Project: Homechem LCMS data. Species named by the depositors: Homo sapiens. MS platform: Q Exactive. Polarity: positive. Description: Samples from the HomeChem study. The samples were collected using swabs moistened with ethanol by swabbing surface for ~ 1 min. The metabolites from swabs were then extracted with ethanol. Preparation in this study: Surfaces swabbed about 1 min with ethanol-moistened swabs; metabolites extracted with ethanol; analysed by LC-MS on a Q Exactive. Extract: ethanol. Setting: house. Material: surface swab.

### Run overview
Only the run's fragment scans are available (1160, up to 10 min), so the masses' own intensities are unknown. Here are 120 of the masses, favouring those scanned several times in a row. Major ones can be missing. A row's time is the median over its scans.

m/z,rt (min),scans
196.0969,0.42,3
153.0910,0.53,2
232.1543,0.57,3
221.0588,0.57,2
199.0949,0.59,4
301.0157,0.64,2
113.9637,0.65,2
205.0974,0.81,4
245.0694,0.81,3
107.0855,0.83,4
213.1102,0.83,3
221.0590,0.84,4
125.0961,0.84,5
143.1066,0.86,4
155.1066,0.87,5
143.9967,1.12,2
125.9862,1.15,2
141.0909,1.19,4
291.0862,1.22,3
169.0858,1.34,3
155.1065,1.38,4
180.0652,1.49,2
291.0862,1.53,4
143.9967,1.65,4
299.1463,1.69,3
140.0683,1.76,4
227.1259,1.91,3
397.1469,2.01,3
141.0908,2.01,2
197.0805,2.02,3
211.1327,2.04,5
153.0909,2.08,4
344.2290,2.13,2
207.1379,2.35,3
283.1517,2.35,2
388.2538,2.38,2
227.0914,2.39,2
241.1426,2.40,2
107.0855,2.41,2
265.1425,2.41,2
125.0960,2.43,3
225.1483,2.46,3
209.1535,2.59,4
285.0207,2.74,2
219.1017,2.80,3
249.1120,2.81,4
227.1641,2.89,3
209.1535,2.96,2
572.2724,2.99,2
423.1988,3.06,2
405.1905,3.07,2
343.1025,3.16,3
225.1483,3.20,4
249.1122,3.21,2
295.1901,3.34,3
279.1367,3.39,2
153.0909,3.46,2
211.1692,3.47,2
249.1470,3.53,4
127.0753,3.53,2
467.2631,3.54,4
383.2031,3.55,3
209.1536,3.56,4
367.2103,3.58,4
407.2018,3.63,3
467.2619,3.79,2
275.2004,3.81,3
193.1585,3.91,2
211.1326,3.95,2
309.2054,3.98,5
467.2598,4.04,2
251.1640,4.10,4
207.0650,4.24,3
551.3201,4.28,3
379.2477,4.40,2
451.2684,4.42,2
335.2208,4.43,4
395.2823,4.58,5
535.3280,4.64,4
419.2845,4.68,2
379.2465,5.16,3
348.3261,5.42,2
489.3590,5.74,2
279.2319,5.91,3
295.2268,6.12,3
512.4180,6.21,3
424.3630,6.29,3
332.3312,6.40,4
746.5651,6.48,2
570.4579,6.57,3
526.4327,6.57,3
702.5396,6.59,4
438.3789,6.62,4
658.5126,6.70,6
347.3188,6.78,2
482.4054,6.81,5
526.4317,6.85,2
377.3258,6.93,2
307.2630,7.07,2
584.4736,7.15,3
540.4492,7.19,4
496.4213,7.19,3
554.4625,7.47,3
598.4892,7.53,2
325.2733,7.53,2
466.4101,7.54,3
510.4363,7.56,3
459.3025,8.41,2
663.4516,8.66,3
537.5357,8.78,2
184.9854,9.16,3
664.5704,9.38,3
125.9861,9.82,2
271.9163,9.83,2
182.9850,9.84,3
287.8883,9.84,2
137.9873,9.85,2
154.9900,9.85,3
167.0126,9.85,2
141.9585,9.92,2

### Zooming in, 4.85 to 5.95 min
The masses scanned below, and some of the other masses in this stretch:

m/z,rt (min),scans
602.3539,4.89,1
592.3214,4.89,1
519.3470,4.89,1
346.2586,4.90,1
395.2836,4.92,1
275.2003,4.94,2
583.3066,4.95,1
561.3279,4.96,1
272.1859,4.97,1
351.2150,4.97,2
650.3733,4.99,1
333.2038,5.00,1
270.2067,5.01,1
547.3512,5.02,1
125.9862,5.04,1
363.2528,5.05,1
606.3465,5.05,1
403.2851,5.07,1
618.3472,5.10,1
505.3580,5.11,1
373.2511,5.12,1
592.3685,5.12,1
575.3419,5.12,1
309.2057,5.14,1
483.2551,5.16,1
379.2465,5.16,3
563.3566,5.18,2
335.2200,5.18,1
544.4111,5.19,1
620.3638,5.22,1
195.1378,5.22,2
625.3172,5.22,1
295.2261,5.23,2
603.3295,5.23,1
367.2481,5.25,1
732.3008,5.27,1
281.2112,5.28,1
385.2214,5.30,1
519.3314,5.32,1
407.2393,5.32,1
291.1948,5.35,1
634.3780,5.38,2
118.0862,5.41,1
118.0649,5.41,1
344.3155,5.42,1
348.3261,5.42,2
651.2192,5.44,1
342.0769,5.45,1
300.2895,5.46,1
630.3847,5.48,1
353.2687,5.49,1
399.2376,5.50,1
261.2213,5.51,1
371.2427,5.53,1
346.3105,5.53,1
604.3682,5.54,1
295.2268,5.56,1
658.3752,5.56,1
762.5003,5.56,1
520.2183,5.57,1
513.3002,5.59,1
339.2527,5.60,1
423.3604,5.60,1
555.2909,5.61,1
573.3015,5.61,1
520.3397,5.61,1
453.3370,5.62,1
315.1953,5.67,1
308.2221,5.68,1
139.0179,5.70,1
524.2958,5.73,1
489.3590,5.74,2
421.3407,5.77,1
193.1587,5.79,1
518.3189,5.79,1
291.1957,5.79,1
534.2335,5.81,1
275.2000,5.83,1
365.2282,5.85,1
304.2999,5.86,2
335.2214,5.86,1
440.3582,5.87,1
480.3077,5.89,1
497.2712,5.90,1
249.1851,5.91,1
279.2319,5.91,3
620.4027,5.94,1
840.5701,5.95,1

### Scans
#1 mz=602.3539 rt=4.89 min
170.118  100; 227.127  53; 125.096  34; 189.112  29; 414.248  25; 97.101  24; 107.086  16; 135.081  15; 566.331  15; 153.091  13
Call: Tentative composition C30H52NO11+. (p = 0.67).
Peaks:
m/z 97.101 C7H13+
m/z 107.086 C8H11+
m/z 125.096 C8H13O+
m/z 135.081 C9H11O+
m/z 153.091 C9H13O2+
m/z 170.118 C9H16NO2+
m/z 189.112 C9H17O4+
m/z 227.127 C12H19O4+
m/z 414.248 C21H36NO7+
m/z 566.331 C30H48NO9+

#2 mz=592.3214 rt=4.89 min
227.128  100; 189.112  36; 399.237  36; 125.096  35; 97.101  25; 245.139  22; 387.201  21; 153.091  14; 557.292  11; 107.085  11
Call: Small ions: 125.096 C8H13O+, 107.085 C8H11+, 97.101 C7H13+.

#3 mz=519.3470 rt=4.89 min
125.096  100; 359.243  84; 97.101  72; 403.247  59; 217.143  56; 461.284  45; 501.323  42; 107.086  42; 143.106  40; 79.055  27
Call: Small ions: 143.106 C8H15O2+, 125.096 C8H13O+, 107.086 C8H11+, 97.101 C7H13+, 79.055 C6H7+.

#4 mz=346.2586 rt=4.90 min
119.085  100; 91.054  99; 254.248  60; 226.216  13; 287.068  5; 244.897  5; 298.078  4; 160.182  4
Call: The ion is C18H36NO5+. This scan alone may not settle the call. (p = 0.98).
Peaks:
m/z 91.054 C7H7+
m/z 119.085 C9H11+
m/z 226.216 C14H28NO+
m/z 254.248 C16H32NO+

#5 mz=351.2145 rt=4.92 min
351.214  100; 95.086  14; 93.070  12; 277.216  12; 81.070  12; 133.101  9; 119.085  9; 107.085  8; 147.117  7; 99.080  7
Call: Tentative composition C20H31O5+. (p = 0.81).
Peaks:
m/z 81.070 C6H9+
m/z 93.070 C7H9+
m/z 95.086 C7H11+
m/z 99.080 C6H11O+
m/z 107.085 C8H11+
m/z 119.085 C9H11+
m/z 133.101 C10H13+
m/z 147.117 C11H15+
m/z 277.216 C18H29O2+
m/z 351.214 precursor

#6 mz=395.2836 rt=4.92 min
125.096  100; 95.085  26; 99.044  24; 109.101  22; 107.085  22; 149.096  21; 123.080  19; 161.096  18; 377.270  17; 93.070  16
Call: Small ions: 149.096 C10H13O+, 125.096 C8H13O+, 123.080 C8H11O+, 109.101 C8H13+, 107.085 C8H11+, 99.044 C5H7O2+, 95.085 C7H11+, 93.070 C7H9+.

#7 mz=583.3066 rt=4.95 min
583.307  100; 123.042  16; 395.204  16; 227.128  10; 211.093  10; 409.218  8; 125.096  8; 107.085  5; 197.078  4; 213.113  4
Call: Tentative composition C28H48NaO11+. (p = 0.51).
Peaks:
m/z 107.085 C8H11+
m/z 123.042 C5H8NaO2+
m/z 125.096 C8H13O+
m/z 197.078 C8H14NaO4+
m/z 211.093 C9H16NaO4+
m/z 227.128 C12H19O4+
m/z 395.204 C19H32NaO7+
m/z 583.307 precursor

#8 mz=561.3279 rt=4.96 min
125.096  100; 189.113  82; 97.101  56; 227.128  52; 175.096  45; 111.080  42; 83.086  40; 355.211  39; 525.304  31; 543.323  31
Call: Tentative composition C28H49O11+.
Peaks:
m/z 83.086 C6H11+
m/z 97.101 C7H13+
m/z 111.080 C7H11O+
m/z 125.096 C8H13O+
m/z 175.096 C8H15O4+
m/z 189.113 C9H17O4+
m/z 227.128 C12H19O4+
m/z 355.211 C19H31O6+
m/z 525.304 C28H45O9+

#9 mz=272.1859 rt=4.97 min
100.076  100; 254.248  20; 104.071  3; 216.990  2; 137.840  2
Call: Tentative composition C14H26NO4+. (p = 0.56).
Peaks:
m/z 100.076 C5H10NO+

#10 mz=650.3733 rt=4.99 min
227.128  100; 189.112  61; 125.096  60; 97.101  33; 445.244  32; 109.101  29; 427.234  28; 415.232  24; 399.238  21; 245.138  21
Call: Tentative composition C31H56NO13+.
Peaks:
m/z 97.101 C7H13+
m/z 109.101 C8H13+
m/z 125.096 C8H13O+
m/z 189.112 C9H17O4+
m/z 227.128 C12H19O4+
m/z 245.138 C12H21O5+
m/z 399.238 C21H35O7+
m/z 415.232 C21H35O8+
m/z 427.234 C22H35O8+
m/z 445.244 C22H37O9+

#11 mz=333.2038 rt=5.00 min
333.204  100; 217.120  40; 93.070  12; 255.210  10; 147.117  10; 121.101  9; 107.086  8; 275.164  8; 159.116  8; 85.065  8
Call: The ion is C18H30NaO4+. This ion alone may not settle the call. (p = 0.95).
Peaks:
m/z 85.065 C5H9O+
m/z 93.070 C7H9+
m/z 107.086 C8H11+
m/z 121.101 C9H13+
m/z 147.117 C11H15+
m/z 159.116 C12H15+
m/z 217.120 C12H18NaO2+
m/z 333.204 precursor

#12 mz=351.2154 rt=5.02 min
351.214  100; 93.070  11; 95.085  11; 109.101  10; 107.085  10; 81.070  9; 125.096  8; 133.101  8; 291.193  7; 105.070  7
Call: Tentative composition C18H32NaO5+. (p = 0.58).
Peaks:
m/z 81.070 C6H9+
m/z 93.070 C7H9+
m/z 95.085 C7H11+
m/z 105.070 C8H9+
m/z 107.085 C8H11+
m/z 109.101 C8H13+
m/z 125.096 C8H13O+
m/z 133.101 C10H13+
m/z 291.193 C16H28NaO3+
m/z 351.214 precursor

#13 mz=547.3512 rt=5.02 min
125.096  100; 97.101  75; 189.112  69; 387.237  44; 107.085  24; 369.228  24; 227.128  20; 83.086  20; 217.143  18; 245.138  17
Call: Small ions: 125.096 C8H13O+, 107.085 C8H11+, 97.101 C7H13+, 83.086 C6H11+. Tentative formulas, best first: C32H48N2NaO4+, score 0.08.

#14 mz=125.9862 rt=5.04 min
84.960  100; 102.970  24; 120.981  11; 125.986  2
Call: Probably not a sample metabolite as such: calcium adduct ion, CaC3H4NO2+. (p = 0.65)

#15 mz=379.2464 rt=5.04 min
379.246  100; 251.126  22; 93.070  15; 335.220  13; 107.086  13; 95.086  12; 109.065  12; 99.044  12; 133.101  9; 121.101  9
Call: The ion is C22H35O5+. This scan alone may not settle the call. (p = 0.90).
Peaks:
m/z 93.070 C7H9+
m/z 95.086 C7H11+
m/z 99.044 C5H7O2+
m/z 107.086 C8H11+
m/z 109.065 C7H9O+
m/z 121.101 C9H13+
m/z 133.101 C10H13+
m/z 335.220 C20H31O4+
m/z 379.246 precursor

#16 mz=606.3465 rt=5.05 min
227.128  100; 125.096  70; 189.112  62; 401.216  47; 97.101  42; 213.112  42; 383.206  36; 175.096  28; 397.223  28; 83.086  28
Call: Tentative composition C29H52NO12+.
Peaks:
m/z 83.086 C6H11+
m/z 97.101 C7H13+
m/z 125.096 C8H13O+
m/z 175.096 C8H15O4+
m/z 189.112 C9H17O4+
m/z 213.112 C11H17O4+
m/z 227.128 C12H19O4+
m/z 383.206 C20H31O7+
m/z 397.223 C21H33O7+
m/z 401.216 C20H33O8+

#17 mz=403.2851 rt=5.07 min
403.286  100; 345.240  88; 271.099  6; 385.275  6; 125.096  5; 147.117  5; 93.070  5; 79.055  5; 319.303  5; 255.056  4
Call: Small ions: 147.117 C11H15+, 93.070 C7H9+, 79.055 C6H7+.

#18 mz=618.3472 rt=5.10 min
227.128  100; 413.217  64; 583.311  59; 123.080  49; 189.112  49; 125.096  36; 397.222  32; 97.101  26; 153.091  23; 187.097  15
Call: Precursor loses H2O + NH3 to 583.311. Tentative formulas, best first: C30H52NO12+, score 0.56. Assuming C30H52NO12+: fragments: 583.311 C30H47O11+, 413.217 C21H33O8+, 397.222 C21H33O7+, 227.128 C12H19O4+, 189.112 C9H17O4+, 187.097 C9H15O4+, 153.091 C9H13O2+, 125.096 C8H13O+, 123.080 C8H11O+, 97.101 C7H13+.

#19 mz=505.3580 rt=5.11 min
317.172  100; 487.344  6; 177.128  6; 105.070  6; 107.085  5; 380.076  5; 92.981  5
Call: Small ions: 107.085 C8H11+, 105.070 C8H9+.

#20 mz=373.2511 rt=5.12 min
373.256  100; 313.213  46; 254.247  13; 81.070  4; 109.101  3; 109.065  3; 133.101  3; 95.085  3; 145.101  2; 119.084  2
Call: Small ions: 145.101 C11H13+, 133.101 C10H13+, 109.101 C8H13+, 109.065 C7H9O+, 95.085 C7H11+, 81.070 C6H9+.

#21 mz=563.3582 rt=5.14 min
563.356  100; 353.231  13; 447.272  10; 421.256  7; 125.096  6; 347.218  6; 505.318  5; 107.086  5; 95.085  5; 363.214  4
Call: Tentative composition C32H51O8+. This scan alone may not settle the call. (p = 0.76).
Peaks:
m/z 95.085 C7H11+
m/z 107.086 C8H11+
m/z 125.096 C8H13O+
m/z 353.231 C20H33O5+
m/z 447.272 C26H39O6+
m/z 505.318 C29H45O7+
m/z 563.356 precursor

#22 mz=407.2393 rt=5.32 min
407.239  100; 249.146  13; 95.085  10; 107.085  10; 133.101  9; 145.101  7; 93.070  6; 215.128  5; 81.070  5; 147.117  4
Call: Tentative composition C21H36NaO6+. This ion alone may not settle the call. (p = 0.53).
Peaks:
m/z 81.070 C6H9+
m/z 93.070 C7H9+
m/z 95.085 C7H11+
m/z 107.085 C8H11+
m/z 133.101 C10H13+
m/z 145.101 C11H13+
m/z 147.117 C11H15+
m/z 215.128 C11H19O4+
m/z 249.146 C13H22NaO3+
m/z 407.239 precursor

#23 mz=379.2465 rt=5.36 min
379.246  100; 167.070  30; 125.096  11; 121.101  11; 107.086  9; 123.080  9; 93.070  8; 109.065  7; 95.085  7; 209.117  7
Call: Tentative composition C22H35O5+. This scan alone may not settle the call. (p = 0.71).
Peaks:
m/z 93.070 C7H9+
m/z 95.085 C7H11+
m/z 107.086 C8H11+
m/z 109.065 C7H9O+
m/z 121.101 C9H13+
m/z 123.080 C8H11O+
m/z 125.096 C8H13O+
m/z 167.070 C9H11O3+
m/z 209.117 C12H17O3+
m/z 379.246 precursor

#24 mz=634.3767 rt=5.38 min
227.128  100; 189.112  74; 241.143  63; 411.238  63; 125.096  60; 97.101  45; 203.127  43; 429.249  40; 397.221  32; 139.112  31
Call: Tentative composition C31H56NO12+.
Peaks:
m/z 97.101 C7H13+
m/z 125.096 C8H13O+
m/z 139.112 C9H15O+
m/z 189.112 C9H17O4+
m/z 203.127 C10H19O4+
m/z 227.128 C12H19O4+
m/z 241.143 C13H21O4+
m/z 397.221 C21H33O7+
m/z 411.238 C22H35O7+
m/z 429.249 C22H37O8+

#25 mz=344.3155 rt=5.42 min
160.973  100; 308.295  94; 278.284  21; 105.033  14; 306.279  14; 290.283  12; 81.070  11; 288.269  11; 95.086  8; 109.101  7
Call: C20H42NO3+; most likely C20H41NO3 as [M+H]+. No structure assigned.

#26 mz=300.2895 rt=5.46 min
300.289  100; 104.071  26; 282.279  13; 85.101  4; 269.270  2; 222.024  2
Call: C18H38NO2+; most likely C18H37NO2 as [M+H]+. No structure assigned. (p = 0.81).
Peaks:
m/z 85.101 C6H13+
m/z 104.071 C4H10NO2+
m/z 282.279 C18H36NO+
m/z 300.289 precursor

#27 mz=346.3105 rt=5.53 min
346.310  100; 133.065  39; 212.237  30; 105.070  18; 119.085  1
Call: C23H40NO+; most likely C23H40NO as [M]+. No structure assigned. (p = 0.78).
Peaks:
m/z 105.070 C8H9+
m/z 133.065 C9H9O+
m/z 212.237 C14H30N+
m/z 346.310 precursor
Chance of each structure for C23H40NO [M]+:
CCCCCCCCCCCC[N+](C)(C)Cc1ccc(C(C)=O)cc1 (in silico) 0.18
other 0.82

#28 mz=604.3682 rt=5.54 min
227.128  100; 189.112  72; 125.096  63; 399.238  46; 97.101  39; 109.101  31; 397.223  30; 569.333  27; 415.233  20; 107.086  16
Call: Tentative composition C30H54NO11+.
Peaks:
m/z 97.101 C7H13+
m/z 107.086 C8H11+
m/z 109.101 C8H13+
m/z 125.096 C8H13O+
m/z 189.112 C9H17O4+
m/z 227.128 C12H19O4+
m/z 397.223 C21H33O7+
m/z 399.238 C21H35O7+
m/z 415.233 C21H35O8+
m/z 569.333 C30H49O10+

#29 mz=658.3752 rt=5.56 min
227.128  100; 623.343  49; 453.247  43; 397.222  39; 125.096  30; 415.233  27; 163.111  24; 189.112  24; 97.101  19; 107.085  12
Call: Small ions: 163.111 C11H15O+, 125.096 C8H13O+, 107.085 C8H11+, 97.101 C7H13+.

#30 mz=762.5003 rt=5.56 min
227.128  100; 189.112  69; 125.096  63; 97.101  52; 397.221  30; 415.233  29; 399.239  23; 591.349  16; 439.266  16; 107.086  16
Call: C39H72NO13+; most likely C39H68O13 as [M+NH4]+. No structure assigned. (p = 0.74).
Peaks:
m/z 97.101 C7H13+
m/z 107.086 C8H11+
m/z 125.096 C8H13O+
m/z 189.112 C9H17O4+
m/z 227.128 C12H19O4+
m/z 397.221 C21H33O7+
m/z 399.239 C21H35O7+
m/z 415.233 C21H35O8+

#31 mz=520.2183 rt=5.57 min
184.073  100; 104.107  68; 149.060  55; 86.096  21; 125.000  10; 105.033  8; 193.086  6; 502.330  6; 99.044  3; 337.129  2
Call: Tentative formulas, best first: C26H34NO10+, score 0.78. Assuming C26H34NO10+: fragment formulas: 193.086 C11H13O3+, 149.060 C9H9O2+, 105.033 C7H5O+.

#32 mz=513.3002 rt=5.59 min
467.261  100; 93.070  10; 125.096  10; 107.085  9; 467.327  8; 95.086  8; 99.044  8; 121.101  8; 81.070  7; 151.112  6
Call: Small ions: 151.112 C10H15O+, 121.101 C9H13+, 107.085 C8H11+, 99.044 C5H7O2+, 95.086 C7H11+, 93.070 C7H9+, 81.070 C6H9+.

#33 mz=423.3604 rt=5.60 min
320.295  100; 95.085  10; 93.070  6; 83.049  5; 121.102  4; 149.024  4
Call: Small ions: 95.085 C7H11+, 93.070 C7H9+, 83.049 C5H7O+.

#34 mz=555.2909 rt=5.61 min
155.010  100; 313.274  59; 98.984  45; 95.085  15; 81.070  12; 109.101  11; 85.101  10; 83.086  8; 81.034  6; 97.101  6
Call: Probably LPI 16:0, C25H49O12P, as [M+H-H2O]+. (p = 0.81).
Peaks:
m/z 81.034 C5H5O+
m/z 81.070 C6H9+
m/z 83.086 C6H11+
m/z 85.101 C6H13+
m/z 95.085 C7H11+
m/z 97.101 C7H13+
m/z 98.984 H4O4P+
m/z 109.101 C8H13+
m/z 155.010 C3H8O5P+
m/z 313.274 C19H37O3+

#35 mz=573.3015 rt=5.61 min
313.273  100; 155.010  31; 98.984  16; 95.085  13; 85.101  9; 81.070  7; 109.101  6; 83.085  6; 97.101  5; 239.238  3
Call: Elutes with scan 34, and the two masses fit one molecule, C25H49O12P, as [M+H-H2O]+ there and [M+H]+ here. From this scan alone: Small ions: 109.101 C8H13+, 97.101 C7H13+, 95.085 C7H11+, 85.101 C6H13+, 83.085 C6H11+, 81.070 C6H9+. Tentative formulas, best first: C25H50O12P+, score 0.20.

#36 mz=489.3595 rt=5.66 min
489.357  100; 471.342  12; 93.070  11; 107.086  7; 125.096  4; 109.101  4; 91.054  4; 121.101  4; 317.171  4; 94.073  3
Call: Tentative composition C30H49O5+. This scan alone may not settle the call. (p = 0.79).
Peaks:
m/z 91.054 C7H7+
m/z 93.070 C7H9+
m/z 107.086 C8H11+
m/z 109.101 C8H13+
m/z 121.101 C9H13+
m/z 125.096 C8H13O+
m/z 489.357 precursor
Chance of each structure for C30H48O5 [M+H]+:
Asiatic Acid, CC1CCC2(C(=O)O)CCC3(C)C(=CCC4C5(C)CC(O)C(O)C(C)(CO)C5CCC43C)C2C1C 0.09
bayogenin, CC1(C)CCC2(C(=O)O)CCC3(C)C(=CCC4C5(C)CC(O)C(O)C(C)(CO)C5CCC43C)C2C1 0.04
other 0.87

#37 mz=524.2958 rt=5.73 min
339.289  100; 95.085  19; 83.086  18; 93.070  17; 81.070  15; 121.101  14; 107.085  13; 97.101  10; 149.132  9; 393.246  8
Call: The ion is C24H47NO9P+. (p = 1.00). Likely class: Glycerophospholipids.
Peaks:
m/z 81.070 C6H9+
m/z 83.086 C6H11+
m/z 93.070 C7H9+
m/z 95.085 C7H11+
m/z 97.101 C7H13+
m/z 107.085 C8H11+
m/z 121.101 C9H13+
m/z 149.132 C11H17+
m/z 339.289 C21H39O3+

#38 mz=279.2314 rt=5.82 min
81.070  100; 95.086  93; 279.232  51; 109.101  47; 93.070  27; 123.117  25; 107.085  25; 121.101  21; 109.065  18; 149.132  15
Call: Probably FA 18:3, C18H30O2, as [M+H]+. (p = 0.82).
Peaks:
m/z 81.070 C6H9+
m/z 93.070 C7H9+
m/z 95.086 C7H11+
m/z 107.085 C8H11+
m/z 109.065 C7H9O+
m/z 109.101 C8H13+
m/z 121.101 C9H13+
m/z 123.117 C9H15+
m/z 149.132 C11H17+
m/z 279.232 precursor

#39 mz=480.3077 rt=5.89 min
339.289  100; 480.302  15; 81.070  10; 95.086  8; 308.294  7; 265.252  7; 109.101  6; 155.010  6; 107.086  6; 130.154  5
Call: Level 3: LPE 18:1 | C23H46NO7P | [M+H]+. The chain is known only by its carbons and double bonds.
Peaks:
m/z 81.070 C6H9+
m/z 95.086 C7H11+
m/z 107.086 C8H11+
m/z 109.101 C8H13+
m/z 155.010 C3H8O5P+
m/z 265.252 C18H33O+
m/z 308.294 C20H38NO+
m/z 339.289 C21H39O3+

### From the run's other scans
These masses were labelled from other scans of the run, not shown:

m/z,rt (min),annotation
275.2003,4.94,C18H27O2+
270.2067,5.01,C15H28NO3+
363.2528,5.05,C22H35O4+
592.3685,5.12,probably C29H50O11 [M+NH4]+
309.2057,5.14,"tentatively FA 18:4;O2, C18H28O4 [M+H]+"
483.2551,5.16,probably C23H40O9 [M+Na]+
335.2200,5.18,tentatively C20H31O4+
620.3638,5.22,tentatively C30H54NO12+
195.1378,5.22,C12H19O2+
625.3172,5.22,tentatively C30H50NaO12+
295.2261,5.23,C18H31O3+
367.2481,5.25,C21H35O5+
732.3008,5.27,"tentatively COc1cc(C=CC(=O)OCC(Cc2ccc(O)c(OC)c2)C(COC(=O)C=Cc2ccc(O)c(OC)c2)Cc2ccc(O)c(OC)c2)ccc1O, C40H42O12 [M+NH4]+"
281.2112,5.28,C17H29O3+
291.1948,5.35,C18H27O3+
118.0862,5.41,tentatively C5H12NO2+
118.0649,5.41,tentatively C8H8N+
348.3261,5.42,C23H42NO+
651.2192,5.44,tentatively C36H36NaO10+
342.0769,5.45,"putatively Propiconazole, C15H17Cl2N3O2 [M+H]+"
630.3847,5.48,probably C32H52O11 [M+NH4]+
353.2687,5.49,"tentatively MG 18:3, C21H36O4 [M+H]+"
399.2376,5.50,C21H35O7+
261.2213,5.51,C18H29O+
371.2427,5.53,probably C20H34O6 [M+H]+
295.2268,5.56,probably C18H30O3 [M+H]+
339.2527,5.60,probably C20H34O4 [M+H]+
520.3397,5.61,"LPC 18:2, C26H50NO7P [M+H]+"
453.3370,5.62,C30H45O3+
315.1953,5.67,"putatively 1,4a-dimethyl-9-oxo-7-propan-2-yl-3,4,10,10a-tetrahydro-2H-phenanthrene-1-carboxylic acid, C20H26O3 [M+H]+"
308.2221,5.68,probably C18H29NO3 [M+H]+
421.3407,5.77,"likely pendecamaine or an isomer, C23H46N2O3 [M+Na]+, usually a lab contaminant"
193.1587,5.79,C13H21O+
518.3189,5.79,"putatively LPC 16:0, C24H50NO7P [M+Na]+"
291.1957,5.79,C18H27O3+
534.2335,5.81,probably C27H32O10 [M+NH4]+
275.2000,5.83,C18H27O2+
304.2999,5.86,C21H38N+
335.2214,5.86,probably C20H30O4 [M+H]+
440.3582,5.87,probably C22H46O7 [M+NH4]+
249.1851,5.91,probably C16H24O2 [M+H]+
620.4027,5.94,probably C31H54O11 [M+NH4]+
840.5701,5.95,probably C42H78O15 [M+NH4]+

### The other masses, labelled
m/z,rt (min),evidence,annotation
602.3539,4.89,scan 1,tentatively C30H52NO11+
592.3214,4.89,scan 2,unlabelled
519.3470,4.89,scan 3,unlabelled
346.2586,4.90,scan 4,probably C18H36NO5+
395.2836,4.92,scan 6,unlabelled
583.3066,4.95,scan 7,tentatively C28H48NaO11+
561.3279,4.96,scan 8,tentatively C28H49O11+
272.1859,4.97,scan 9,tentatively C14H26NO4+
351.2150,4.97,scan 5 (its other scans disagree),tentatively C20H31O5+
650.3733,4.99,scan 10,tentatively C31H56NO13+
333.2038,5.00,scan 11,probably C18H30NaO4+
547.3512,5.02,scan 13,unlabelled
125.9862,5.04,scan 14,probably a calcium adduct ion
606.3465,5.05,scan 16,tentatively C29H52NO12+
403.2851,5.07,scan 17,unlabelled
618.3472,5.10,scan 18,unlabelled
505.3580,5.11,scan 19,unlabelled
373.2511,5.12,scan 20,unlabelled
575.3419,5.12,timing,probably [M+H]+ of the molecule that gives 592.3685 (C29H50O11)
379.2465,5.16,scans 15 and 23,probably C22H35O5+
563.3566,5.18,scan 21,tentatively C32H51O8+
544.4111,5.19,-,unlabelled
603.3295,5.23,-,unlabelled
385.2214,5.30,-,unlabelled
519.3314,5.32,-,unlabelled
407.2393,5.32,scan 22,tentatively C21H36NaO6+
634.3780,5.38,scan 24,tentatively C31H56NO12+
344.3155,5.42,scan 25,probably C20H41NO3 [M+H]+
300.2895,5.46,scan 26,probably C18H37NO2 [M+H]+
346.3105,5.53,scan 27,probably C23H40NO [M]+
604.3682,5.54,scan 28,tentatively C30H54NO11+
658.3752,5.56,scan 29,unlabelled
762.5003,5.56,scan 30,probably C39H68O13 [M+NH4]+
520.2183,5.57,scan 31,unlabelled
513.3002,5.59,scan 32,unlabelled
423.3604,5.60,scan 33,unlabelled
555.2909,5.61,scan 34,"likely LPI 16:0, C25H49O12P [M+H-H2O]+"
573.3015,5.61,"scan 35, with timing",probably [M+H]+ of the molecule that gives 555.2909 (likely LPI 16:0)
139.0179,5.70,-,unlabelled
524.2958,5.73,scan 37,C24H47NO9P+
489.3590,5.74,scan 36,tentatively C30H49O5+
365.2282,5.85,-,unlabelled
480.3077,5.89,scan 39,"LPE 18:1, C23H46NO7P [M+H]+"
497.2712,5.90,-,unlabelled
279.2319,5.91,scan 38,"likely FA 18:3, C18H30O2 [M+H]+"

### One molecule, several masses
- At 5.12 min, 2 masses probably come from one molecule, C29H50O11: 592.3685 [M+NH4]+ and 575.3419 [M+H]+.
- At 5.61 min, 2 masses probably come from one molecule, likely LPI 16:0 (C25H49O12P): 555.2909 [M+H-H2O]+ and 573.3015 [M+H]+.